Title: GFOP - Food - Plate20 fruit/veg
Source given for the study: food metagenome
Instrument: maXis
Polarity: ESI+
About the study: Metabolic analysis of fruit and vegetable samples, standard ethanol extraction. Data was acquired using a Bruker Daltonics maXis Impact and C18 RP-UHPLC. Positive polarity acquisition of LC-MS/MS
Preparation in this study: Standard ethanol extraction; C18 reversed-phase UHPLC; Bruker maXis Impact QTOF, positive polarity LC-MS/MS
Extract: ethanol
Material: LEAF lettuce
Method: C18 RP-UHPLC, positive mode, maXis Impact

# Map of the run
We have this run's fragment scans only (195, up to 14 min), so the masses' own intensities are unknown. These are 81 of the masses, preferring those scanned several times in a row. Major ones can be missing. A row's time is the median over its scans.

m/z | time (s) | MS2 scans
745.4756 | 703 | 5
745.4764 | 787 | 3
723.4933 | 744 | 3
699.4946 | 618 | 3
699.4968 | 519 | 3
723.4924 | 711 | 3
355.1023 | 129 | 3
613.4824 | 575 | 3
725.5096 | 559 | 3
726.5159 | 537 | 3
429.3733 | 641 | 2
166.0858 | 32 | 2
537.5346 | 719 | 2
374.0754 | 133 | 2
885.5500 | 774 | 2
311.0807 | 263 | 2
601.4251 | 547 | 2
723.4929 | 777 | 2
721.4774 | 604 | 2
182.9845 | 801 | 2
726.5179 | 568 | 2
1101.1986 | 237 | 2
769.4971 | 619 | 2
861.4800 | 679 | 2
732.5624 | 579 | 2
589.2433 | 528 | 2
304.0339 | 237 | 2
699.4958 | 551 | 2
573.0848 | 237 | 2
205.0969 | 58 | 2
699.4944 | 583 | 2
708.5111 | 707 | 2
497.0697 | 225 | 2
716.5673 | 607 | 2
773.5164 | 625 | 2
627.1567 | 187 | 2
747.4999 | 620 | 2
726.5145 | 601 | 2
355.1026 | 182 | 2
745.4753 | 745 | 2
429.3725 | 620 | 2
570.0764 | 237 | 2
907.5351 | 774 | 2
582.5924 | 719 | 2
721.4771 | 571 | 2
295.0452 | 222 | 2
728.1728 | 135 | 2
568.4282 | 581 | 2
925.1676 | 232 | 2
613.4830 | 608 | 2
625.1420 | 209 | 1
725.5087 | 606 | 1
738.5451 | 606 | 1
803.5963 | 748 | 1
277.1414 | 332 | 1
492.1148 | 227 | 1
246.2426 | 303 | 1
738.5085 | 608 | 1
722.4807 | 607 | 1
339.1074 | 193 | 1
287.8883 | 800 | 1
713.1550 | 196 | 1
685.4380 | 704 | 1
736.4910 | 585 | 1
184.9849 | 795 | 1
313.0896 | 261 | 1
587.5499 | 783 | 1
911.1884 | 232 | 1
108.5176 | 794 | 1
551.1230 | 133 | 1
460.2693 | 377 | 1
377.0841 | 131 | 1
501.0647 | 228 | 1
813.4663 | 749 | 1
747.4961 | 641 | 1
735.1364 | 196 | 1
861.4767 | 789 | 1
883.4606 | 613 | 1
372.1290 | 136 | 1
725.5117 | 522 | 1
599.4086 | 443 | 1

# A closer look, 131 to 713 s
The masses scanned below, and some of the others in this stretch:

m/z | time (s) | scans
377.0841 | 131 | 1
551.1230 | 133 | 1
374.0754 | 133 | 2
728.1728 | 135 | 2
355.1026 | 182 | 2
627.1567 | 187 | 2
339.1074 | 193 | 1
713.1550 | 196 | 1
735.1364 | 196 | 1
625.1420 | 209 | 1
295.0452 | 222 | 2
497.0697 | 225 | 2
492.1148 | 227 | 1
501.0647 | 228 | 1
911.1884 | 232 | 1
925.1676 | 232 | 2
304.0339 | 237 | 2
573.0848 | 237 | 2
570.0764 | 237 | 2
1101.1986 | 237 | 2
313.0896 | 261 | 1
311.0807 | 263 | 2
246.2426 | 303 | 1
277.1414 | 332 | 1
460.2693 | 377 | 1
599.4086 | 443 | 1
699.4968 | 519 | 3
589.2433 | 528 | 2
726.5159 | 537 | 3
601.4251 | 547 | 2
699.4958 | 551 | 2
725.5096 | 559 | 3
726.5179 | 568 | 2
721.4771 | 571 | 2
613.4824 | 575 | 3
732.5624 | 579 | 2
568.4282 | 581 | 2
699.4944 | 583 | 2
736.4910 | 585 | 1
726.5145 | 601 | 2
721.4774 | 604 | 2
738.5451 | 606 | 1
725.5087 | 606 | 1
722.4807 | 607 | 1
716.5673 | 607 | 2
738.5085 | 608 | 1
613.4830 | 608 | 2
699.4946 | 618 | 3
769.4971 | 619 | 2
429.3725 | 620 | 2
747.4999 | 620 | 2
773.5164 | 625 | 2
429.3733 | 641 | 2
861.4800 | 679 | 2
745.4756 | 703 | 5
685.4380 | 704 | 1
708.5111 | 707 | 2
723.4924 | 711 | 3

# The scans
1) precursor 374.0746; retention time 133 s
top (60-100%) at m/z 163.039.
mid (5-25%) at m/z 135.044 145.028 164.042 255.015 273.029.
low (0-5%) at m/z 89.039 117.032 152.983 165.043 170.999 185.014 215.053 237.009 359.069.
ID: Tentative formulas, best first: C13H17N3O8P+ 0.60; C14H17ClN3O7+ 0.12. If right, neutral C13H16N3O8P, [M+H]+. Assuming C13H17N3O8P+: fragment formulas: 255.015 C9H8N2O5P+, 163.039 C9H7O3+, 145.028 C9H5O2+, 135.044 C8H7O2+. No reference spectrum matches.

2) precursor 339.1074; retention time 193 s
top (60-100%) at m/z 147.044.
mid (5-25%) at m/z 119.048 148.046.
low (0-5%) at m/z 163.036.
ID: Tentatively O=C(C=Cc1ccc(O)cc1)OC1CC(O)(C(=O)O)CC(O)C1O (C16H18O8, [M+H]+). (p = 0.51).
Candidates for C16H18O8 [M+H]+, with the chance of each:
O=C(C=Cc1ccc(O)cc1)OC1CC(O)(C(=O)O)CC(O)C1O: 51%
4-P-Coumaroylquinic acid, O=C(C=Cc1ccc(O)cc1)OC1C(O)CC(O)(C(=O)O)CC1O: 12%
none of these: 37%
Peaks:
147.044 C9H7O2+
119.048 C8H7O+

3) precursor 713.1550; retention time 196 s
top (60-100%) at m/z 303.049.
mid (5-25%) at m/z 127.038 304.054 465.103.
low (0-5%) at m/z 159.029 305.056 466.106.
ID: [M+H]+ of C30H32O20; a weak lead is O=C(O)CC(=O)OCC1OC(Oc2c(-c3ccc(OC4OC(CO)C(O)C(O)C4O)c(O)c3)oc3cc(O)cc(O)c3c2=O)C(O)C(O)C1O or something close to it. (p = 0.53).
Candidates for C30H32O20 [M+H]+, with the chance of each:
O=C(O)CC(=O)OCC1OC(Oc2c(-c3ccc(OC4OC(CO)C(O)C(O)C4O)c(O)c3)oc3cc(O)cc(O)c3c2=O)C(O)C(O)C1O: 13%
none of these: 87%
Peaks:
465.103 C21H21O12+
303.049 C15H11O7+
127.038 C6H7O3+

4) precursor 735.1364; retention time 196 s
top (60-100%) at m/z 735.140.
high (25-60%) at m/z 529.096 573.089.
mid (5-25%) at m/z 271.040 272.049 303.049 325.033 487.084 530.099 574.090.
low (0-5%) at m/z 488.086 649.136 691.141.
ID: Elutes with scan 3, and together they fit one molecule, C30H32O20, as [M+H]+ there and [M+Na]+ here. That would make the ion C30H32NaO20+.
Peaks:
735.140 C30H32NaO20+ precursor
649.136 C27H30NaO17+ (C3H2O3 lost)

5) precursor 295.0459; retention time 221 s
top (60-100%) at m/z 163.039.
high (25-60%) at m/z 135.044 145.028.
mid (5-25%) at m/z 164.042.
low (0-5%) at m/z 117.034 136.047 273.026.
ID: The ion is C13H11O8+. (p = 1.00).
Peaks:
163.039 C9H7O3+
145.028 C9H5O2+
135.044 C8H7O2+

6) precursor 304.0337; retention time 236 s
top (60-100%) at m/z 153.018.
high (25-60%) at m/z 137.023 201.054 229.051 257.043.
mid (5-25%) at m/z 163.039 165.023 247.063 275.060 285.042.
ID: No formula scored well. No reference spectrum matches.

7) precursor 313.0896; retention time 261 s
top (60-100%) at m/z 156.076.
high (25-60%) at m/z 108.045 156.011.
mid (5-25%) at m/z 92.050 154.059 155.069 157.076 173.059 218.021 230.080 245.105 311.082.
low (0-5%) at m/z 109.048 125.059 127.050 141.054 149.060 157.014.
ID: Fragments with one fitting formula: 108.045 C6H6NO+, 92.050 C6H6N+. No formula scored well. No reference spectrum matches.

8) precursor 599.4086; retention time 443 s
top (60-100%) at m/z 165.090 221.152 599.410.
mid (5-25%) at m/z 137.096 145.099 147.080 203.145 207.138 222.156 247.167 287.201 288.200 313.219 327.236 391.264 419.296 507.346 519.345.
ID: Ion formula probably C40H55O4+. (p = 0.76).
Peaks:
599.410 C40H55O4+ precursor
519.345 C34H47O4+ (C6H8 lost)
507.346 C33H47O4+ (C7H8 lost)
419.296 C29H39O2+
391.264 C27H35O2+
287.201 C19H27O2+
221.152 C14H21O2+
207.138 C13H19O2+
165.090 C10H13O2+
147.080 C10H11O+
137.096 C9H13O+

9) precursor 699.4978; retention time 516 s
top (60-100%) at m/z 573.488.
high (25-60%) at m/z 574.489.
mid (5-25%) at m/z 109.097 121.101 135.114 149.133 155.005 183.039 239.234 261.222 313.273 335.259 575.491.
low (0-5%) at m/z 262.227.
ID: [M+H]+ of C39H71O8P; a weak lead is CCC=CCC=CCC=CCCCCCCCC(=O)OC(COC(=O)CCCCCCCCCCCCCCC)COP(=O)(O)OCC or something close to it. (p = 0.68).
Peaks:
573.488 C37H65O4+
335.259 C21H35O3+
313.273 C19H37O3+
261.222 C18H29O+
121.101 C9H13+

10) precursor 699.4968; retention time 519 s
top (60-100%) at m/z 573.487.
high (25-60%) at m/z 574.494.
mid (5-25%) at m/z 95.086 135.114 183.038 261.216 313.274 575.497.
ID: [M+H]+ of C39H71O8P; a weak lead is CCC=CCC=CCC=CCCCCCCCC(=O)OC(COC(=O)CCCCCCCCCCCCCCC)COP(=O)(O)OCC or something close to it. (p = 0.67).
Peaks:
574.494 C37H66O4+•
573.487 C37H65O4+
313.274 C19H37O3+
95.086 C7H11+

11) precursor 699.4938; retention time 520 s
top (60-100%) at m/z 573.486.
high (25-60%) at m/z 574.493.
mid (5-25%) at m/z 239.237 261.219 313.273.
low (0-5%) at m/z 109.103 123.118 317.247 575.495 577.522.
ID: [M+H]+ of C39H71O8P; a weak lead is CCC=CCC=CCC=CCCCCCCCC(=O)OC(COC(=O)CCCCCCCCCCCCCCC)COP(=O)(O)OCC or something close to it. (p = 0.67). Class: Glycerophospholipids.
Peaks:
577.522 C37H69O4+
574.493 C37H66O4+•
573.486 C37H65O4+
317.247 C21H33O2+
313.273 C19H37O3+
261.219 C18H29O+
239.237 C16H31O+
123.118 C9H15+

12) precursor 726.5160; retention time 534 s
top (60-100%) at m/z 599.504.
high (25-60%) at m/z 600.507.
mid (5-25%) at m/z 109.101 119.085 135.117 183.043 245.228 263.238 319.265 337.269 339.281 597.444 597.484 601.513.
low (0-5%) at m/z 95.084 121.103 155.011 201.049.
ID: Likely formula C41H73O8P ([M+H]+, ion C41H74O8P+). What was isolated is the M+1 isotope of that ion. (p = 0.73)

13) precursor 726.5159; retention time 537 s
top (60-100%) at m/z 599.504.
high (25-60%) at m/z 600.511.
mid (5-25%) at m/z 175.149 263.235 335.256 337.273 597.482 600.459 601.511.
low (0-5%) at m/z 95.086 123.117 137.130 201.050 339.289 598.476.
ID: Ion formula probably C41H74O8P+. What was isolated is the M+1 isotope of that ion. (p = 0.50)

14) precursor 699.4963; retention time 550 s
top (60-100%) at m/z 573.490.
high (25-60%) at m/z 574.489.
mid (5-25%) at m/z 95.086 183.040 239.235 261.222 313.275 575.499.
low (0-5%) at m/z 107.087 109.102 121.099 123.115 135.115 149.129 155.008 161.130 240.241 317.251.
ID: [M+H]+ of C39H71O8P; a weak lead is CCC=CCC=CCC=CCCCCCCCC(=O)OC(COC(=O)CCCCCCCCCCCCCCC)COP(=O)(O)OCC or something close to it. (p = 0.68).
Peaks:
575.499 C37H67O4+
573.490 C37H65O4+
313.275 C19H37O3+
261.222 C18H29O+
183.040 C5H12O5P+
95.086 C7H11+

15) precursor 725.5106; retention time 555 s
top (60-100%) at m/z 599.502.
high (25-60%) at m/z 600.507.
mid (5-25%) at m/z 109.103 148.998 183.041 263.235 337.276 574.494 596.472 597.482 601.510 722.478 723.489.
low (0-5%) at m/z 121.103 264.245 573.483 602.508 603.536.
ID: [M+H]+ of C41H73O8P; a weak lead is CCCCCC=CCC=CCCCCCCCC(=O)OCC(COP(=O)(O)OCC)OC(=O)CCCCCCCC=CCC=CCCCCC or something close to it. (p = 0.52).
Peaks:
603.536 C39H71O4+
599.502 C39H67O4+
573.483 C37H65O4+
263.235 C18H31O+
183.041 C5H12O5P+
148.998 C4H6O4P+

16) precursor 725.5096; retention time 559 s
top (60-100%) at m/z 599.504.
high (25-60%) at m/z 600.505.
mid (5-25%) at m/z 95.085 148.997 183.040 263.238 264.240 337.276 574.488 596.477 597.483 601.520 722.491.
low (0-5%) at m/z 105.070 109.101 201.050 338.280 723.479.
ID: Likely formula C41H73O8P ([M+H]+, ion C41H74O8P+). (p = 0.95).
Peaks:
601.520 C39H69O4+
599.504 C39H67O4+
263.238 C18H31O+
109.101 C8H13+
105.070 C8H9+
95.085 C7H11+

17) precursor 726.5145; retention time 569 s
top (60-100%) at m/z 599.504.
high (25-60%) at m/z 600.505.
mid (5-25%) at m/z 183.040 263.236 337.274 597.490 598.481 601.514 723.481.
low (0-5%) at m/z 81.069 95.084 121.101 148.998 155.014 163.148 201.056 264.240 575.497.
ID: [M+H]+ of C41H73O8P; a weak lead is CCC=CCC=CCC=CCCCCCC(=O)OC(COC(=O)CCCCCCCCCC=CCCCCCCCC)COP(=O)(O)OCC or something close to it. What was isolated is the M+1 isotope of that ion. (p = 0.52)

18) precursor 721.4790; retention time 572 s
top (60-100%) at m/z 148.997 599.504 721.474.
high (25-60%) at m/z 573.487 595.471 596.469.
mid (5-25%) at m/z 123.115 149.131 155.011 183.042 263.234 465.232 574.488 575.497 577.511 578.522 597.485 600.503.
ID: Likely CCC=CCC=CCC=CCCCCCCCC(=O)OC(COC(=O)CCCCCCCCCCCCCCC)COP(=O)(O)OCC or a close isomer (C39H71O8P, [M+Na]+). (p = 0.90).
Candidates for C39H71O8P [M+Na]+, with the chance of each:
CCC=CCC=CCC=CCCCCCCCC(=O)OC(COC(=O)CCCCCCCCCCCCCCC)COP(=O)(O)OCC: 43%
CCCC=CCC=CCCCCCCCC(=O)OC(COC(=O)CCCCCCCC=CCCCCCCCC)COP(=O)(O)OCC: 4%
CCC=CCC=CCC=CCCCCCCCCCC(=O)OC(COC(=O)CCCCCCCCCCCCC)COP(=O)(O)OCC: 3%
none of these: 50%
Peaks:
721.474 C39H71NaO8P+ precursor
599.504 C37H68NaO4+
597.485 C37H66NaO4+
263.234 C16H32NaO+
149.131 C11H17+
148.997 C2H7NaO4P+

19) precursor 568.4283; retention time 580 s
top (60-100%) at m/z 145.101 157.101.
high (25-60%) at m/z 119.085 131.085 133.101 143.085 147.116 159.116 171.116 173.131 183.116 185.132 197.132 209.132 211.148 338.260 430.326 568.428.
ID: Fragments with one fitting formula: 171.116 C13H15+, 159.116 C12H15+, 157.101 C12H13+, 147.116 C11H15+, 145.101 C11H13+, 143.085 C11H11+, 133.101 C10H13+, 131.085 C10H11+, 119.085 C9H11+. No formula scored well. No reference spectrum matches.

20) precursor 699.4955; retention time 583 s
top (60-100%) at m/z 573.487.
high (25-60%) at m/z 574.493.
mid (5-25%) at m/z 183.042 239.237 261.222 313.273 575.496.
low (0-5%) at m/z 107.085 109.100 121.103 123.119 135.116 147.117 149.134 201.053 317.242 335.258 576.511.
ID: [M+H]+ of C39H71O8P; a weak lead is CCC=CCC=CCC=CCCCCCCCC(=O)OC(COC(=O)CCCCCCCCCCCCCCC)COP(=O)(O)OCC or something close to it. (p = 0.68).
Peaks:
574.493 C37H66O4+•
573.487 C37H65O4+
313.273 C19H37O3+
261.222 C18H29O+
239.237 C16H31O+
183.042 C5H12O5P+
135.116 C10H15+

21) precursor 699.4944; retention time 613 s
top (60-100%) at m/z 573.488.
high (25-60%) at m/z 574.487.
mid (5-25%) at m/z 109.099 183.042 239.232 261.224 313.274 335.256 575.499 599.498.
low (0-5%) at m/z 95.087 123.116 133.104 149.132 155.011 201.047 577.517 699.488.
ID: [M+H]+ of C39H71O8P; a weak lead is CCC=CCC=CCC=CCCCCCCCC(=O)OC(COC(=O)CCCCCCCCCCCCCCC)COP(=O)(O)OCC or something close to it. (p = 0.68).
Peaks:
699.488 C39H72O8P+ precursor
599.498 C39H67O4+
577.517 C37H69O4+
575.499 C37H67O4+
573.488 C37H65O4+
335.256 C21H35O3+
313.274 C19H37O3+
183.042 C5H12O5P+
149.132 C11H17+

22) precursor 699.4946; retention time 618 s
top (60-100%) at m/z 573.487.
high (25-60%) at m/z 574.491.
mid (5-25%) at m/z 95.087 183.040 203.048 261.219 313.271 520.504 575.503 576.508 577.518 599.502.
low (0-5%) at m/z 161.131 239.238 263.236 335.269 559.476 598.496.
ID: [M+H]+ of C39H71O8P; a weak lead is CCC=CCC=CCC=CCCCCCCCC(=O)OC(COC(=O)CCCCCCCCCCCCCCC)COP(=O)(O)OCC or something close to it. (p = 0.66).
Peaks:
599.502 C39H67O4+
577.518 C37H69O4+
575.503 C37H67O4+
573.487 C37H65O4+
335.269 C18H40O3P+
313.271 C19H37O3+
261.219 C18H29O+
239.238 C16H31O+

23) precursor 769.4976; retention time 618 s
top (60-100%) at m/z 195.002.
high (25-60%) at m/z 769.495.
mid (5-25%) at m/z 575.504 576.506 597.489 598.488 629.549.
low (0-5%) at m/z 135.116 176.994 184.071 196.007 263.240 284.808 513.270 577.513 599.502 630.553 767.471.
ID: Likely formula C40H75O10P ([M+Na]+, ion C40H75NaO10P+). (p = 0.83).
Peaks:
769.495 C40H75NaO10P+ precursor
629.549 C39H74NaO4+
195.002 C3H9NaO6P+

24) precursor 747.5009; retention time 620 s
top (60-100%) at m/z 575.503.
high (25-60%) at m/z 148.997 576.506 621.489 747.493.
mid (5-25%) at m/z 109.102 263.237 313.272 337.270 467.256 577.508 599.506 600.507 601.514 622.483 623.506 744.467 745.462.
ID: [M+Na]+ of C41H73O8P; a weak lead is CCCCCC=CCC=CCCCCCCCC(=O)OCC(COP(=O)(O)OCC)OC(=O)CCCCCCCC=CCC=CCCCCC or something close to it. (p = 0.52).
Peaks:
747.493 C41H73NaO8P+ precursor
599.506 C39H67O4+
467.256 C25H40O6P+
337.270 C19H38NaO3+
313.272 C19H37O3+
263.237 C18H31O+
148.997 C2H7NaO4P+

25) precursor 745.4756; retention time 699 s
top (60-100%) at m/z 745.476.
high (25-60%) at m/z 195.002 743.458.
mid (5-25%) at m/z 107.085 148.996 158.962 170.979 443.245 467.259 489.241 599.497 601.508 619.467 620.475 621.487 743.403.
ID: Ion formula probably C41H71NaO8P+. This scan alone may not settle the call.

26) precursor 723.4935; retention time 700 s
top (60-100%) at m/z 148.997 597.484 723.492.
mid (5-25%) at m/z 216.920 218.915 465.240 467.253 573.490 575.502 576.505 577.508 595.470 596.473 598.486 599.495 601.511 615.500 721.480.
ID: [M+Na]+ of C39H73O8P; a weak lead is CCCCCC=CCC=CCCCCCCCC(=O)OCC(COP(=O)(O)OCC)OC(=O)CCCCCCCCCCCCCCC or something close to it. (p = 0.53).
Peaks:
723.492 C39H73NaO8P+ precursor
615.500 C39H67O5+
573.490 C37H65O4+
467.253 C23H41NaO6P+
465.240 C23H39NaO6P+
148.997 C2H7NaO4P+

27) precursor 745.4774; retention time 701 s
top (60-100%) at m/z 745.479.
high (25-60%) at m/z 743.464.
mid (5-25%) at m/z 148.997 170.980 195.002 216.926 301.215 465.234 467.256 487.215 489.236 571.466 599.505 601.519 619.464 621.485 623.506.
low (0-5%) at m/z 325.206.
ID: Likely formula C41H71O8P ([M+Na]+, ion C41H71NaO8P+). (p = 0.86). Class: Glycerophospholipids. This scan alone may not settle the call.
Peaks:
745.479 C41H71NaO8P+ precursor
621.485 C39H66NaO4+
599.505 C39H67O4+
489.236 C25H39NaO6P+
465.234 C23H39NaO6P+
195.002 C3H9NaO6P+
148.997 C2H7NaO4P+

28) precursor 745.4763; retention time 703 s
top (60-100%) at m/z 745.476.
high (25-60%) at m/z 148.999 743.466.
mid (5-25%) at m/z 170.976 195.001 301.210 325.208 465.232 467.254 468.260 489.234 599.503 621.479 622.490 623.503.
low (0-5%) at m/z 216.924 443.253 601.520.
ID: Likely formula C41H71O8P ([M+Na]+, ion C41H71NaO8P+). (p = 0.85). Class: Glycerophospholipids. This scan alone may not settle the call.
Peaks:
745.476 C41H71NaO8P+ precursor
623.503 C39H68NaO4+
622.490 C39H67NaO4+•
489.234 C25H39NaO6P+
195.001 C3H9NaO6P+

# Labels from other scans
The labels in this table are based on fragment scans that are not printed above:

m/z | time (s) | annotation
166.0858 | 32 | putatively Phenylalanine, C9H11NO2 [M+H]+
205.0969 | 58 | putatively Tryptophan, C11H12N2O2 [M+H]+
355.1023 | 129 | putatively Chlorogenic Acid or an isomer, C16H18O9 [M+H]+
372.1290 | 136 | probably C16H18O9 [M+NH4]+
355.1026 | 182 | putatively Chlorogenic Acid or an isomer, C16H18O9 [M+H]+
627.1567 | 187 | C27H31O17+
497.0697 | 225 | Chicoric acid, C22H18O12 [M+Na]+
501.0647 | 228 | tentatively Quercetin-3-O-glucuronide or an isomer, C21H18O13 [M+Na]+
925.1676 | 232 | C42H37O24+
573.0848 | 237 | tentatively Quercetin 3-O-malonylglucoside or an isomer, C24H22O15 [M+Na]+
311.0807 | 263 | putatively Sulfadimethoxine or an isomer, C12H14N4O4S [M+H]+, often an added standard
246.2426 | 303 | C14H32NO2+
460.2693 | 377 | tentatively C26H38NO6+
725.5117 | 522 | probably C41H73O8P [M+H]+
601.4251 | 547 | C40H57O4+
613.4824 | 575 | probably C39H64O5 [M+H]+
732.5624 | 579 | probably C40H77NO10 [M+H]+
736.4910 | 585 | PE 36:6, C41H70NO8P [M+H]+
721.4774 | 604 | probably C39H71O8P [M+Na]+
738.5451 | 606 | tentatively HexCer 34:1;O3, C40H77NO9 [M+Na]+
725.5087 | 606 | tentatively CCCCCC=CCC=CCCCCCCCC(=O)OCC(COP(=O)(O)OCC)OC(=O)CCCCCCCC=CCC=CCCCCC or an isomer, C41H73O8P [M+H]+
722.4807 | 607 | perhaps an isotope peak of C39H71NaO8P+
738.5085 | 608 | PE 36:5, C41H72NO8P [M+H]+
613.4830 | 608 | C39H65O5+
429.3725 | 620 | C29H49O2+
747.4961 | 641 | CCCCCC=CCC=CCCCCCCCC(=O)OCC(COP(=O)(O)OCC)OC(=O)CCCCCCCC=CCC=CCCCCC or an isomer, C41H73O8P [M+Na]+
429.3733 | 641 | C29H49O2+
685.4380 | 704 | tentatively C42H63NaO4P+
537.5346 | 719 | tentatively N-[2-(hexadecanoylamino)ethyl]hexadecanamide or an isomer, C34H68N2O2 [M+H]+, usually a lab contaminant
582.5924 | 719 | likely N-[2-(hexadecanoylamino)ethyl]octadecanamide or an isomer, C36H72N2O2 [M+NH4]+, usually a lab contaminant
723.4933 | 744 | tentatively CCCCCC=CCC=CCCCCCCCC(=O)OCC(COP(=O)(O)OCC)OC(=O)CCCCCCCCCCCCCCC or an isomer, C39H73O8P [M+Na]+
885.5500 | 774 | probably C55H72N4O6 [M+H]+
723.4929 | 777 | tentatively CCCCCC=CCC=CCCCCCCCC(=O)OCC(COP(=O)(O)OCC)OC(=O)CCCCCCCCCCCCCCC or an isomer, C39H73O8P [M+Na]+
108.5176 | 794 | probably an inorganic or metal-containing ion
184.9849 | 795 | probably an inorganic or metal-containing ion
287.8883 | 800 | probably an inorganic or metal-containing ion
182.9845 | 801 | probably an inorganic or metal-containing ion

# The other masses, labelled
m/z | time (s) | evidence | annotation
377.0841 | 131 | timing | probably [M+Na]+ of the molecule that gives 355.1023 (putatively Chlorogenic Acid or an isomer)
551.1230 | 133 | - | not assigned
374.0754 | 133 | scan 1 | not assigned
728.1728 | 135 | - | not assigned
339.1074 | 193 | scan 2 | tentatively O=C(C=Cc1ccc(O)cc1)OC1CC(O)(C(=O)O)CC(O)C1O, C16H18O8 [M+H]+
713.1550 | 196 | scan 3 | tentatively O=C(O)CC(=O)OCC1OC(Oc2c(-c3ccc(OC4OC(CO)C(O)C(O)C4O)c(O)c3)oc3cc(O)cc(O)c3c2=O)C(O)C(O)C1O or an isomer, C30H32O20 [M+H]+
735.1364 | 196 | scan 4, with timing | probably [M+Na]+ of the molecule that gives 713.1550 (C30H32O20)
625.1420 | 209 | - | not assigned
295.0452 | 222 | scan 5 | C13H11O8+
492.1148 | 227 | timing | probably [M+NH4]+ of the molecule that gives 497.0697 (Chicoric acid)
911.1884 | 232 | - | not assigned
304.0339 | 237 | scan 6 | not assigned
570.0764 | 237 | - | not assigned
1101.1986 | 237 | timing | probably [2M+H]+ of the molecule that gives 573.0848 (tentatively Quercetin 3-O-malonylglucoside or an isomer)
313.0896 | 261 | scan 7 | not assigned
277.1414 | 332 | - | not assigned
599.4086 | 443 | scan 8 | tentatively C40H55O4+
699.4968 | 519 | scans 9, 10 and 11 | tentatively CCC=CCC=CCC=CCCCCCCCC(=O)OC(COC(=O)CCCCCCCCCCCCCCC)COP(=O)(O)OCC or an isomer, C39H71O8P [M+H]+
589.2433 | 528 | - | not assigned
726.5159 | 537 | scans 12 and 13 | perhaps an isotope peak of C41H74O8P+
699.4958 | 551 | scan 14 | tentatively CCC=CCC=CCC=CCCCCCCCC(=O)OC(COC(=O)CCCCCCCCCCCCCCC)COP(=O)(O)OCC or an isomer, C39H71O8P [M+H]+
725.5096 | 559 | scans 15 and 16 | tentatively CCCCCC=CCC=CCCCCCCCC(=O)OCC(COP(=O)(O)OCC)OC(=O)CCCCCCCC=CCC=CCCCCC or an isomer, C41H73O8P [M+H]+
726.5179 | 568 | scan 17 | perhaps an isotope peak of C41H74O8P+
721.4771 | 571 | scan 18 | likely CCC=CCC=CCC=CCCCCCCCC(=O)OC(COC(=O)CCCCCCCCCCCCCCC)COP(=O)(O)OCC or an isomer, C39H71O8P [M+Na]+
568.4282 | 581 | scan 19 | not assigned
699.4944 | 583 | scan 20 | tentatively CCC=CCC=CCC=CCCCCCCCC(=O)OC(COC(=O)CCCCCCCCCCCCCCC)COP(=O)(O)OCC or an isomer, C39H71O8P [M+H]+
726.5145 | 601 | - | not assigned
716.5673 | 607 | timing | probably [M+H]+ of the molecule that gives 738.5451 (tentatively HexCer 34:1;O3)
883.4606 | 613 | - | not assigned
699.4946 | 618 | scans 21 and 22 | tentatively CCC=CCC=CCC=CCCCCCCCC(=O)OC(COC(=O)CCCCCCCCCCCCCCC)COP(=O)(O)OCC or an isomer, C39H71O8P [M+H]+
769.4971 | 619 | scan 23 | probably C40H75O10P [M+Na]+
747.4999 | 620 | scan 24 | tentatively CCCCCC=CCC=CCCCCCCCC(=O)OCC(COP(=O)(O)OCC)OC(=O)CCCCCCCC=CCC=CCCCCC or an isomer, C41H73O8P [M+Na]+
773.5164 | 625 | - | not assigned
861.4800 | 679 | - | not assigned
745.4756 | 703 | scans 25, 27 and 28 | probably C41H71O8P [M+Na]+
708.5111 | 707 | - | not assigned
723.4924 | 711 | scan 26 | tentatively CCCCCC=CCC=CCCCCCCCC(=O)OCC(COP(=O)(O)OCC)OC(=O)CCCCCCCCCCCCCCC or an isomer, C39H73O8P [M+Na]+
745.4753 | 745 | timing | probably [M+2Na-H]+ of the molecule that gives 723.4933 (C39H73O8P)
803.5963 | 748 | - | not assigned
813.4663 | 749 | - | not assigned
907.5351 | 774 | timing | probably [M+Na]+ of the molecule that gives 885.5500 (C55H72N4O6)
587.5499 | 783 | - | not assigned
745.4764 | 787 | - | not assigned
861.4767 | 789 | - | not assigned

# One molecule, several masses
- At 129 s, 2 masses probably come from one molecule, putatively Chlorogenic Acid or an isomer (C16H18O9): 355.1023 [M+H]+ and 377.0841 [M+Na]+.
- At 196 s, 2 masses probably come from one molecule, tentatively O=C(O)CC(=O)OCC1OC(Oc2c(-c3ccc(OC4OC(CO)C(O)C(O)C4O)c(O)c3)oc3cc(O)cc(O)c3c2=O)C(O)C(O)C1O or an isomer (C30H32O20): 713.1550 [M+H]+ and 735.1364 [M+Na]+.
- At 225 s, 2 masses probably come from one molecule, Chicoric acid (C22H18O12): 497.0697 [M+Na]+ and 492.1148 [M+NH4]+.
- At 237 s, 2 masses probably come from one molecule, tentatively Quercetin 3-O-malonylglucoside or an isomer (C24H22O15): 573.0848 [M+Na]+ and 1101.1986 [2M+H]+.
- At 606 s, 2 masses probably come from one molecule, tentatively HexCer 34:1;O3 (C40H77NO9): 738.5451 [M+Na]+ and 716.5673 [M+H]+.
- At 744 s, 2 masses probably come from one molecule, tentatively CCCCCC=CCC=CCCCCCCCC(=O)OCC(COP(=O)(O)OCC)OC(=O)CCCCCCCCCCCCCCC or an isomer (C39H73O8P): 723.4933 [M+Na]+ and 745.4753 [M+2Na-H]+.
- At 774 s, 2 masses probably come from one molecule, C55H72N4O6: 885.5500 [M+H]+ and 907.5351 [M+Na]+.